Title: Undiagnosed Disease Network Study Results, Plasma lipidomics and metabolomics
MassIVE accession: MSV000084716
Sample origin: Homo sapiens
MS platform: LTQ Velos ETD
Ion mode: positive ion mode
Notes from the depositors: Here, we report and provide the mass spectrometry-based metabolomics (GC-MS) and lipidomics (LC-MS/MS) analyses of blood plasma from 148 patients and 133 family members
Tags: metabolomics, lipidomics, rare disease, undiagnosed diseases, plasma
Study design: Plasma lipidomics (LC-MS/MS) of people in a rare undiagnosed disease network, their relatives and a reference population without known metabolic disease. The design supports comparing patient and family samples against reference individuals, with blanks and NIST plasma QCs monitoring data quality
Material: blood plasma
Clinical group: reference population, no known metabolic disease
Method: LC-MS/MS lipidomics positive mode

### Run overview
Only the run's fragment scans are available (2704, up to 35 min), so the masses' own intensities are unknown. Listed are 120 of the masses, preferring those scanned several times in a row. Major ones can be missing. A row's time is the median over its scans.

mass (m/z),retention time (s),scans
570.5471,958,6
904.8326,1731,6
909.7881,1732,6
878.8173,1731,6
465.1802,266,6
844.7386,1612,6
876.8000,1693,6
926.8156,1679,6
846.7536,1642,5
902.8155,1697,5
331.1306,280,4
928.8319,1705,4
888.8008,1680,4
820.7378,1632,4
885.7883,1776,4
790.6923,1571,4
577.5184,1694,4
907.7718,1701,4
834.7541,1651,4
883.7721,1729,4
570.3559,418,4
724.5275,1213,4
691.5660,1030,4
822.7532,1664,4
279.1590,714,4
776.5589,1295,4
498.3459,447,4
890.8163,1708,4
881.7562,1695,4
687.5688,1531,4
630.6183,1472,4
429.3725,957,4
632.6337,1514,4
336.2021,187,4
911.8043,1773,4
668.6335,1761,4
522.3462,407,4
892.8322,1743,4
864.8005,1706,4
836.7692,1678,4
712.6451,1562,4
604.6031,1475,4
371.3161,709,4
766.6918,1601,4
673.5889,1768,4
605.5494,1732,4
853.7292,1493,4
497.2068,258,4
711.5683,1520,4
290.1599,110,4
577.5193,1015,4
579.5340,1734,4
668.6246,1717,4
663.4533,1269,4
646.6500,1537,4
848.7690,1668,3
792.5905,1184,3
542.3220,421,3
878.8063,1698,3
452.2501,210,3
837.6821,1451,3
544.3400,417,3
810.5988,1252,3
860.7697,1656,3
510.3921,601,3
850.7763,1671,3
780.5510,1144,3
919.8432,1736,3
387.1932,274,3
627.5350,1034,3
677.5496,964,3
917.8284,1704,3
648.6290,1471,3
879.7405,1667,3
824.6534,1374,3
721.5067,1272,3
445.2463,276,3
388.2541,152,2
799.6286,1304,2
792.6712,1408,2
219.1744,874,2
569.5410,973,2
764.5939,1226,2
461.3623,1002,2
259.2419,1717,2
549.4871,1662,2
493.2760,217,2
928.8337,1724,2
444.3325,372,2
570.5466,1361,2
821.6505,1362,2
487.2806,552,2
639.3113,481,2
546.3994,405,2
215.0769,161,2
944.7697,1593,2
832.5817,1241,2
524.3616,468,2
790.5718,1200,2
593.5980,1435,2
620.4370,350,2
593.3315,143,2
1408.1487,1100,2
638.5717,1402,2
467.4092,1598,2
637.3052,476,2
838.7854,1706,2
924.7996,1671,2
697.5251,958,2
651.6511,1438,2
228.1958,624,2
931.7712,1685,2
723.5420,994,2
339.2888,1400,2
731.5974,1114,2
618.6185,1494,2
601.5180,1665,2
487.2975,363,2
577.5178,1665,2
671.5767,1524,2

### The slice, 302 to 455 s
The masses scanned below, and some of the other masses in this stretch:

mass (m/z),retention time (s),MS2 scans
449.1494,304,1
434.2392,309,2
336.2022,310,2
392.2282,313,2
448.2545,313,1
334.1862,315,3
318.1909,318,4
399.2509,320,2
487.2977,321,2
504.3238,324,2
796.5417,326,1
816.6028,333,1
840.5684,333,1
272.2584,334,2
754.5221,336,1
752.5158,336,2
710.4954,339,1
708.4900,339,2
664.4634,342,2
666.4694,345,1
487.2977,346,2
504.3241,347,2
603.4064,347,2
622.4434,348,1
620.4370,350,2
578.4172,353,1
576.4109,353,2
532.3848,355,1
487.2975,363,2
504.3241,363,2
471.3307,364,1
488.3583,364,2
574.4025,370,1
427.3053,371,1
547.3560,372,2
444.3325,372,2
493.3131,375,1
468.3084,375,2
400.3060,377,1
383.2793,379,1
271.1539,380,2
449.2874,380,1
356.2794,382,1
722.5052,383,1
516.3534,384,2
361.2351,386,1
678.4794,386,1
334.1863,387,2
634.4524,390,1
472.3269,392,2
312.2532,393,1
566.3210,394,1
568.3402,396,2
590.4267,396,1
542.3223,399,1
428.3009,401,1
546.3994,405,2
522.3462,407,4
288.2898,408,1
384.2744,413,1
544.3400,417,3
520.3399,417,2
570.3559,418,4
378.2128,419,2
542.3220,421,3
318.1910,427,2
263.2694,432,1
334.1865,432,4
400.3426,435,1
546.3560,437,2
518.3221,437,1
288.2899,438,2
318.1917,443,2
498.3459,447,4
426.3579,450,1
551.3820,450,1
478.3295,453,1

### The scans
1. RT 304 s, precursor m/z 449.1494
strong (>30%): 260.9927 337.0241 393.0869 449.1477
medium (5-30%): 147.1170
Precursor loses C4H8 to 393.0869. By mass alone: 147.1170 C11H15+. Formula: undetermined. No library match.

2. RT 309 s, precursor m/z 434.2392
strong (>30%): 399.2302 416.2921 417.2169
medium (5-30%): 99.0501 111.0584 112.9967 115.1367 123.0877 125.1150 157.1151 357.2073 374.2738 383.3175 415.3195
Best ion formula, uncertain: C20H36NO9+. A better scan would help confirm this. Much of the strong signal is not assigned to this ion.

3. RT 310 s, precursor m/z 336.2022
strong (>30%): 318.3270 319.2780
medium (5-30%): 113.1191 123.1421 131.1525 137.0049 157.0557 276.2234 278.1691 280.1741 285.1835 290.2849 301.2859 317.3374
Best ion formula, uncertain: C15H30NO7+. This ion alone may not settle the call. Much of the strong signal is not assigned to this ion.

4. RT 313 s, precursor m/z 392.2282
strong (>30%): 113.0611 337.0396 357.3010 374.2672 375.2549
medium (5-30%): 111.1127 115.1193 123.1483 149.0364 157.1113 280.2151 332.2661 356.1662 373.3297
Best ion formula, uncertain: C18H34NO8+. A better scan would help confirm this. Much of the strong signal is not assigned to this ion.

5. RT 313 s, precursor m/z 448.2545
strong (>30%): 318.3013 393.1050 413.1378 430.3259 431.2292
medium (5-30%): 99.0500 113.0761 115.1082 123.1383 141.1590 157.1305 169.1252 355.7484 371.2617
Precursor loses NH3 to 431.2292. Formula: undetermined. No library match.

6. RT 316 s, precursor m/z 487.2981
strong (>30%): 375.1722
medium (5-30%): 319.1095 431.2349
Tentatively CC(C)(C)c1cc2c(c(C(C)(C)C)c1)OP(=O)(O)Oc1c(cc(C(C)(C)C)cc1C(C)(C)C)C2 (C29H43O4P, [M+H]+). Confidence 0.52. Likely class: Organic phosphoric acids and derivatives.
Candidates for C29H43O4P [M+H]+, with the chance of each: CC(C)(C)c1cc2c(c(C(C)(C)C)c1)OP(=O)(O)Oc1c(cc(C(C)(C)C)cc1C(C)(C)C)C2 0.52; CC(C)(C)c1ccc2c(C(C)(C)C)c1Cc1c(C(C)(C)C)ccc(c1C(C)(C)C)OP(=O)(O)O2 0.04; COP1(=O)Oc2c(cc(C(C)(C)C)cc2C(C)(C)C)-c2cc(C(C)(C)C)cc(C(C)(C)C)c2O1 0.04; CC(C)(C)c1cc2c(c(C(C)(C)C)c1)Cc1c(cc(C(C)(C)C)cc1C(C)(C)C)OP(=O)(O)O2 0.04; none of these 0.36
Fragment ions: 319.1095 C17H20O4P+ loss of C12H24; 375.1722 C21H28O4P+ loss of C8H16; 431.2349 C25H36O4P+ loss of C4H8

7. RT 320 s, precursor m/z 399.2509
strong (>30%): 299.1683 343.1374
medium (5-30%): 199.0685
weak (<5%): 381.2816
Best ion formula, uncertain: C21H31N6O2+. A better scan would help confirm this. Much of the strong signal is not assigned to this ion.

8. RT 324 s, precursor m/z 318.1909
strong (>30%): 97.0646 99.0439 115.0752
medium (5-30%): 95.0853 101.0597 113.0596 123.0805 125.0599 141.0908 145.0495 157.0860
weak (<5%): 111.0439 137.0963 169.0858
Ion C15H28NO6+, likely [M+NH4]+ of C15H24O6; structure open. Confidence 0.88.
Candidates for C15H24O6 [M+NH4]+, with the chance of each: CC=COC1C(C2COC(C)(C)O2)OC2OC(C)(C)OC21 0.11; none of these 0.89
Fragment ions: 95.0853 C7H11+; 97.0646 C6H9O+; 99.0439 C5H7O2+; 101.0597 C5H9O2+; 111.0439 C6H7O2+; 113.0596 C6H9O2+; 115.0752 C6H11O2+; 123.0805 C8H11O+ loss of C7H17NO5; 125.0599 C7H9O2+ loss of C8H19NO4; 141.0908 C8H13O2+ loss of C7H15NO4; 145.0495 C6H9O4+ loss of C9H19NO2; 157.0860 C8H13O3+ loss of C7H15NO3; 169.0858 C9H13O3+ loss of C6H15NO3

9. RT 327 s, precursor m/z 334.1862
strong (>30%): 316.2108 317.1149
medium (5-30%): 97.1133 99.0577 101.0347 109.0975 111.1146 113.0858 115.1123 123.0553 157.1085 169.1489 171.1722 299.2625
Ion formula C15H28NO7+; adduct and structure open. A better scan would help confirm this. Much of the strong signal is not assigned to this ion.

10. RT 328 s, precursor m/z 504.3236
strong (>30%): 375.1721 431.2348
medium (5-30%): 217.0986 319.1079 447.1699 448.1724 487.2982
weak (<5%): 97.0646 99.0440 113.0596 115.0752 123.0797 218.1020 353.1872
Elutes with scan 6, and the two masses fit one molecule, C29H43O4P, as [M+H]+ there and [M+NH4]+ here. So this ion is probably C29H47NO4P+.
Candidates for C29H43O4P [M+NH4]+, with the chance of each: CC(C)(C)c1cc2c(c(C(C)(C)C)c1)OP(=O)(O)Oc1c(cc(C(C)(C)C)cc1C(C)(C)C)C2 0.47; none of these 0.53
Fragment ions: 217.0986 C10H18O3P+; 375.1721 C21H28O4P+ loss of C8H19N; 431.2348 C25H36O4P+ loss of C4H11N; 487.2982 C29H44O4P+ loss of NH3

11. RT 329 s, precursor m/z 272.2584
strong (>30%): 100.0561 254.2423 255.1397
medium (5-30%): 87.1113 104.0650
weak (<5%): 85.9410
Best ion formula, uncertain: C16H34NO2+. Much of the strong signal is not assigned to this ion.

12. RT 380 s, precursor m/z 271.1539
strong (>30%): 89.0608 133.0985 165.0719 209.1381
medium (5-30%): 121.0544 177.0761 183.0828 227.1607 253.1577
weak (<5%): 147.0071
Ion formula C14H23O5+; adduct and structure open. A better scan would help confirm this. Much of the strong signal is not assigned to this ion.

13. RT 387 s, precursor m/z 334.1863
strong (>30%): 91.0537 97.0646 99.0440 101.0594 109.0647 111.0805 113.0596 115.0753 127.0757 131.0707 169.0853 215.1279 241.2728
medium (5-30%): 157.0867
Ion C15H28NO7+, likely [M+NH4]+ of C15H24O7; structure open. A better scan would help confirm this. Confidence 0.74.
Fragment ions: 91.0537 C7H7+; 97.0646 C6H9O+; 99.0440 C5H7O2+; 101.0594 C5H9O2+; 109.0647 C7H9O+; 111.0805 C7H11O+; 113.0596 C6H9O2+; 115.0753 C6H11O2+; 127.0757 C7H11O2+; 131.0707 C6H11O3+; 157.0867 C8H13O3+ loss of C7H15NO4; 169.0853 C9H13O3+ loss of C6H15NO4; 215.1279 C11H19O4+ loss of C4H9NO3

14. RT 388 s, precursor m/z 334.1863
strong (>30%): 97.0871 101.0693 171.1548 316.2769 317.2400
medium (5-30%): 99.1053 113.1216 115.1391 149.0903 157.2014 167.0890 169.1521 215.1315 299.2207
Ion formula C15H28NO7+; adduct and structure open. A better scan would help confirm this. Much of the strong signal is not assigned to this ion.

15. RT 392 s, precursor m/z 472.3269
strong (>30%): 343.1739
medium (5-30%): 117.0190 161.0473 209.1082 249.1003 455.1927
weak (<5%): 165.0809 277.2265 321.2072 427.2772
Ion formula C25H46NO7+; adduct and structure open. A better scan would help confirm this.

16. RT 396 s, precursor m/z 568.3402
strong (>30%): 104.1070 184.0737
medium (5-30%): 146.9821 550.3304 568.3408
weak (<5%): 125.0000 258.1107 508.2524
Likely the lipid LPC 22:6 (C30H50NO7P, [M+H]+). Confidence 0.83.
Fragment ions: 104.1070 C5H14NO+; 184.0737 C5H15NO4P+; 550.3304 C30H49NO6P+ loss of H2O; 568.3408 C30H51NO7P+ precursor

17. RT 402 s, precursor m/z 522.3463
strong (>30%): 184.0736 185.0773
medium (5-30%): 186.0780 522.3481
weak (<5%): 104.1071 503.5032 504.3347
A weak lead: LPC 18:2, C26H50NO7P, [M+H]+. The selected precursor is its M+2 isotope peak. Confidence 0.68.

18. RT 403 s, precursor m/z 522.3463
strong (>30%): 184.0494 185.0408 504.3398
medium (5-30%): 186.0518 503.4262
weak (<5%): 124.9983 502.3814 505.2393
Best ion formula, uncertain: C26H51NO7P+. The selected precursor is its M+2 isotope peak.

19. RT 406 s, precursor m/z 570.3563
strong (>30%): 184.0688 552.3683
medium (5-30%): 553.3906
Best ion formula, uncertain: C30H53NO7P+. A better scan would help confirm this. Much of the strong signal is not assigned to this ion.

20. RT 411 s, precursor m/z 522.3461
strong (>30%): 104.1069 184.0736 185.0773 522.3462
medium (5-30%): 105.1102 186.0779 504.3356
Likely the lipid LPC 18:2 (C26H50NO7P, [M+H]+). The selected precursor is its M+2 isotope peak. Confidence 0.77.

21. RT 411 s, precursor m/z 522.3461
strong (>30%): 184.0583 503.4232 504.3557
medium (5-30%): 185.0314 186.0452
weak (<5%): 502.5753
Ion formula C26H51NO7P+; adduct and structure open. The selected precursor is its M+2 isotope peak.

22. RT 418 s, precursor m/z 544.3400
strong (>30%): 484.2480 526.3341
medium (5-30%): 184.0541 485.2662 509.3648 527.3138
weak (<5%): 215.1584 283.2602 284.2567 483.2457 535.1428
Ion formula C28H51NO7P+; adduct and structure open. A better scan would help confirm this.

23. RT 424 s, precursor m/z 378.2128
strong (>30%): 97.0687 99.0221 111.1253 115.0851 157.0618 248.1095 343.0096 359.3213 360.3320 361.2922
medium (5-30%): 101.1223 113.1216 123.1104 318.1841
Best ion formula, uncertain: C17H32NO8+. A better scan would help confirm this. Much of the strong signal is not assigned to this ion.

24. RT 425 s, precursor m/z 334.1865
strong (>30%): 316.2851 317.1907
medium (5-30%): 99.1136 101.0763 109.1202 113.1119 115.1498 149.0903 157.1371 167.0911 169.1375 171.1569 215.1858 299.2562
Ion formula C15H28NO7+; adduct and structure open. A better scan would help confirm this. Much of the strong signal is not assigned to this ion.

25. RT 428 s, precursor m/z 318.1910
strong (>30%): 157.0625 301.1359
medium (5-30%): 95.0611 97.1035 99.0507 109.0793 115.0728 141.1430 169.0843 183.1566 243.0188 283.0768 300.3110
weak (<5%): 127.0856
Ion formula C15H28NO6+; adduct and structure open. A better scan would help confirm this. Much of the strong signal is not assigned to this ion.

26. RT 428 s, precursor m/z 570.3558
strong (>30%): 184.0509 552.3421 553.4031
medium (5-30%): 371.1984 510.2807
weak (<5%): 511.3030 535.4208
Best ion formula, uncertain: C30H53NO7P+. A better scan would help confirm this.

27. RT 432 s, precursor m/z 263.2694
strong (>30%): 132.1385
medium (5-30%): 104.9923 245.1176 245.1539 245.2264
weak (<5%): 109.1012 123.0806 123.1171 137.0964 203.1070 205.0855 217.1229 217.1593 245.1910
Best ion formula, uncertain: C14H35N2O2+. Confidence 0.74.
Fragment ions: 132.1385 C7H18NO+ loss of C7H17NO

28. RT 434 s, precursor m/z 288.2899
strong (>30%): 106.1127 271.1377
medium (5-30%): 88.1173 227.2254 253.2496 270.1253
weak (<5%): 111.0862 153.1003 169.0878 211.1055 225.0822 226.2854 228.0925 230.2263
Best ion formula, uncertain: C17H38NO2+. Much of the strong signal is not assigned to this ion.

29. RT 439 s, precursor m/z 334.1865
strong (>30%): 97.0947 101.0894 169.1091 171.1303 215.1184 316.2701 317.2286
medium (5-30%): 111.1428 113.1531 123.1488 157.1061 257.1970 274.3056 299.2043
Ion formula C15H28NO7+; adduct and structure open. A better scan would help confirm this. Much of the strong signal is not assigned to this ion.

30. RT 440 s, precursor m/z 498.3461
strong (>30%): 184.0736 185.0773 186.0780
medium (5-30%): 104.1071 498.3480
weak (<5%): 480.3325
Best ion formula, uncertain: C24H51NO7P+. The selected precursor is its M+2 isotope peak. Confidence 0.84.

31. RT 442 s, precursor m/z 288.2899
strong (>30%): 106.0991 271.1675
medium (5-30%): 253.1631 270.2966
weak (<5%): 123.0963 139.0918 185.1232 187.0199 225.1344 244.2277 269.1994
Best ion formula, uncertain: C17H38NO2+. Much of the strong signal is not assigned to this ion.

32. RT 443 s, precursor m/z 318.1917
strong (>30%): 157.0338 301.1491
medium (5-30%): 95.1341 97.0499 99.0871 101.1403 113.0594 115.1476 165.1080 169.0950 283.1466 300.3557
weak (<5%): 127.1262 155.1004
Ion formula C15H28NO6+; adduct and structure open. A better scan would help confirm this.

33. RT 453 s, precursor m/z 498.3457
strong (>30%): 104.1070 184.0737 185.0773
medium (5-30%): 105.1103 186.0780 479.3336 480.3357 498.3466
Best ion formula, uncertain: C24H51NO7P+. Confidence 0.87. Likely class: Glycerophospholipids. The selected precursor is its M+2 isotope peak.

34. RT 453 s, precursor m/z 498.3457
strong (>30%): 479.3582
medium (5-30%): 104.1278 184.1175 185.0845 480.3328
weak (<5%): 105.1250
Best ion formula, uncertain: C24H51NO7P+. The selected precursor is its M+2 isotope peak.

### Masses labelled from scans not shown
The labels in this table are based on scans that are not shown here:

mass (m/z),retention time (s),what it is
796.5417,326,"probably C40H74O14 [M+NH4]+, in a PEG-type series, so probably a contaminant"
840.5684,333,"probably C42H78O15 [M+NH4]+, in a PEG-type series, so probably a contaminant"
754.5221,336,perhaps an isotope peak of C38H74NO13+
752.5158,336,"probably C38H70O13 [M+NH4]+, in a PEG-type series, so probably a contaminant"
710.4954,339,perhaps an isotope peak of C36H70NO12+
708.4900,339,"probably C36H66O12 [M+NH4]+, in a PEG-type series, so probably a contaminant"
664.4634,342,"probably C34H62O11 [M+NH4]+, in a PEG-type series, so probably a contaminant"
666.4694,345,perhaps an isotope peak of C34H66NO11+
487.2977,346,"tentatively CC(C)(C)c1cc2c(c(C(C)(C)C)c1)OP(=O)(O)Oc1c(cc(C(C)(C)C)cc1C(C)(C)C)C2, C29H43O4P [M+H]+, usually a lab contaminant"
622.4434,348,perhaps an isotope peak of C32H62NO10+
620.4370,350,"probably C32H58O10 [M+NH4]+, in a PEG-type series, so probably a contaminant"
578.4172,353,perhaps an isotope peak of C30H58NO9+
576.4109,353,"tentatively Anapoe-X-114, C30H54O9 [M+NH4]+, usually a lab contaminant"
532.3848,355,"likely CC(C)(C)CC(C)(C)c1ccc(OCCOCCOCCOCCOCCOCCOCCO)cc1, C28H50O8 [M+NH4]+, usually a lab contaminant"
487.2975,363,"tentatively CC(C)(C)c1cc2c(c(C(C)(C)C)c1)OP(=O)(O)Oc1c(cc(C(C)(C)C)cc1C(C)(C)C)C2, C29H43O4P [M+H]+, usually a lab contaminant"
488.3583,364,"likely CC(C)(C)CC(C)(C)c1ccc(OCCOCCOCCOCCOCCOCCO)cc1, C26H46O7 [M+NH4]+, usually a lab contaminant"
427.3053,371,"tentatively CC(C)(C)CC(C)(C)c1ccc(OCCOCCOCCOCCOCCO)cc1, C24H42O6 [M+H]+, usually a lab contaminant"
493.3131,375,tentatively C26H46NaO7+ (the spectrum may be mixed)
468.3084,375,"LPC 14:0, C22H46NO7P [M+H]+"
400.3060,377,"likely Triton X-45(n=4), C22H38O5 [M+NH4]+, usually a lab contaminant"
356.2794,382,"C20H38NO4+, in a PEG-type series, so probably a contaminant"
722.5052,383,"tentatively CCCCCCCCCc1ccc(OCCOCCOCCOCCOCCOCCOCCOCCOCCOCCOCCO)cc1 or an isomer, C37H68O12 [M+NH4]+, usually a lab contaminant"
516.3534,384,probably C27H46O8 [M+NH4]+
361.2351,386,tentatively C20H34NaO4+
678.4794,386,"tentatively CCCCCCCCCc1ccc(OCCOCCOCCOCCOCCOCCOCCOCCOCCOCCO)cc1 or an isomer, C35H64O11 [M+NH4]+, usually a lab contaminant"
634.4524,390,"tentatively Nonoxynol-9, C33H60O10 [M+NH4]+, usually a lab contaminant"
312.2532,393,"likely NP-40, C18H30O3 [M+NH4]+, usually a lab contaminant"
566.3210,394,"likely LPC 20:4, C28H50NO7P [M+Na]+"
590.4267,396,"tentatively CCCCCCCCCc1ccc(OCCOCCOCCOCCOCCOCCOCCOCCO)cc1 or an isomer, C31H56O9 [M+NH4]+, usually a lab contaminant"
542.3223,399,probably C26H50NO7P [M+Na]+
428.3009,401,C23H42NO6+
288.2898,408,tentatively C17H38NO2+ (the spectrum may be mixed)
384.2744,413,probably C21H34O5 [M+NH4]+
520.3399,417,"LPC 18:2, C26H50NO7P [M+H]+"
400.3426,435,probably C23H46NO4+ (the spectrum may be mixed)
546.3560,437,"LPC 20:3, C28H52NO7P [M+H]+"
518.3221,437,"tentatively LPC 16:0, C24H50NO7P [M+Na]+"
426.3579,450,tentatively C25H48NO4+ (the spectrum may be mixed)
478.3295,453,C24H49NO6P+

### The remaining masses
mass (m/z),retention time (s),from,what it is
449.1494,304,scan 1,unassigned
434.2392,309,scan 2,tentatively C20H36NO9+ (the spectrum may be mixed)
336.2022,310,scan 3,tentatively C15H30NO7+ (the spectrum may be mixed)
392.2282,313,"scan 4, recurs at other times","tentatively C18H34NO8+ (the spectrum may be mixed) (perhaps background, or a peak's tail)"
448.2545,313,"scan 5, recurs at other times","unassigned (perhaps background, or a peak's tail)"
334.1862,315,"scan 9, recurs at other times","probably C15H28NO7+ (the spectrum may be mixed) (perhaps background, or a peak's tail)"
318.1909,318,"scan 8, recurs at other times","probably C15H24O6 [M+NH4]+ (perhaps background, or a peak's tail)"
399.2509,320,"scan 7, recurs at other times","tentatively C21H31N6O2+ (the spectrum may be mixed) (perhaps background, or a peak's tail)"
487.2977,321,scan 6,"tentatively CC(C)(C)c1cc2c(c(C(C)(C)C)c1)OP(=O)(O)Oc1c(cc(C(C)(C)C)cc1C(C)(C)C)C2, C29H43O4P [M+H]+, usually a lab contaminant"
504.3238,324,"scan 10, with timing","probably [M+NH4]+ of the molecule that gives 487.2977 (C29H43O4P), usually a lab contaminant"
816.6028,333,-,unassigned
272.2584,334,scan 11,tentatively C16H34NO2+ (the spectrum may be mixed)
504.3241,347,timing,"probably [M+NH4]+ of the molecule that gives 487.2977 (C29H43O4P), usually a lab contaminant"
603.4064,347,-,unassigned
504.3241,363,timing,"probably [M+NH4]+ of the molecule that gives 487.2975 (C29H43O4P), usually a lab contaminant"
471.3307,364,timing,"probably [M+H]+ of the molecule that gives 488.3583 (C26H46O7), usually a lab contaminant"
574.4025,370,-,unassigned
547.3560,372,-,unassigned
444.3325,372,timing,"probably [M+NH4]+ of the molecule that gives 427.3053 (tentatively CC(C)(C)CC(C)(C)c1ccc(OCCOCCOCCOCCOCCO)cc1), usually a lab contaminant"
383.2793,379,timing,"probably [M+H]+ of the molecule that gives 400.3060 (likely Triton X-45(n=4)), usually a lab contaminant"
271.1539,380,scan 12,probably C14H23O5+ (the spectrum may be mixed)
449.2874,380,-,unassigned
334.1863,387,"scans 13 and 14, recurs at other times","probably C15H24O7 [M+NH4]+ (perhaps background, or a peak's tail)"
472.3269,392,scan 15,probably C25H46NO7+
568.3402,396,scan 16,"likely LPC 22:6, C30H50NO7P [M+H]+"
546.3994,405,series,"likely a PEG-type polymer or detergent, in a series with steps of C2H4O"
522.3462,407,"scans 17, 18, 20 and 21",perhaps an isotope peak of C26H51NO7P+
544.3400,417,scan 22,probably C28H51NO7P+
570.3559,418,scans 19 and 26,tentatively C30H53NO7P+ (the spectrum may be mixed)
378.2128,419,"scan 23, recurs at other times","tentatively C17H32NO8+ (the spectrum may be mixed) (perhaps background, or a peak's tail)"
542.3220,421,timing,probably [M+Na]+ of the molecule that gives 520.3399 (LPC 18:2)
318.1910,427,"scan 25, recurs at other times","probably C15H28NO6+ (the spectrum may be mixed) (perhaps background, or a peak's tail)"
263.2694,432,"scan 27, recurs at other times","tentatively C14H35N2O2+ (perhaps background, or a peak's tail)"
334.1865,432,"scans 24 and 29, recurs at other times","probably C15H28NO7+ (the spectrum may be mixed) (perhaps background, or a peak's tail)"
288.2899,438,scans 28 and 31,tentatively C17H38NO2+ (the spectrum may be mixed)
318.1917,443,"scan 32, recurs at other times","probably C15H28NO6+ (perhaps background, or a peak's tail)"
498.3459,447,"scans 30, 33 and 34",perhaps an isotope peak of C24H51NO7P+
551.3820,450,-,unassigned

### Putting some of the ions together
- At 321 s, 2 masses probably come from one molecule, tentatively CC(C)(C)c1cc2c(c(C(C)(C)C)c1)OP(=O)(O)Oc1c(cc(C(C)(C)C)cc1C(C)(C)C)C2 (C29H43O4P), usually a lab contaminant: 487.2977 [M+H]+ and 504.3238 [M+NH4]+.
- At 346 s, 2 masses probably come from one molecule, tentatively CC(C)(C)c1cc2c(c(C(C)(C)C)c1)OP(=O)(O)Oc1c(cc(C(C)(C)C)cc1C(C)(C)C)C2 (C29H43O4P), usually a lab contaminant: 487.2977 [M+H]+ and 504.3241 [M+NH4]+.
- At 363 s, 2 masses probably come from one molecule, tentatively CC(C)(C)c1cc2c(c(C(C)(C)C)c1)OP(=O)(O)Oc1c(cc(C(C)(C)C)cc1C(C)(C)C)C2 (C29H43O4P), usually a lab contaminant: 487.2975 [M+H]+ and 504.3241 [M+NH4]+.
- At 364 s, 2 masses probably come from one molecule, likely CC(C)(C)CC(C)(C)c1ccc(OCCOCCOCCOCCOCCOCCO)cc1 (C26H46O7), usually a lab contaminant: 488.3583 [M+NH4]+ and 471.3307 [M+H]+.
- At 371 s, 2 masses probably come from one molecule, tentatively CC(C)(C)CC(C)(C)c1ccc(OCCOCCOCCOCCOCCO)cc1 (C24H42O6), usually a lab contaminant: 427.3053 [M+H]+ and 444.3325 [M+NH4]+.
- At 377 s, 2 masses probably come from one molecule, likely Triton X-45(n=4) (C22H38O5), usually a lab contaminant: 400.3060 [M+NH4]+ and 383.2793 [M+H]+.
- At 417 s, 2 masses probably come from one molecule, LPC 18:2 (C26H50NO7P): 520.3399 [M+H]+ and 542.3220 [M+Na]+.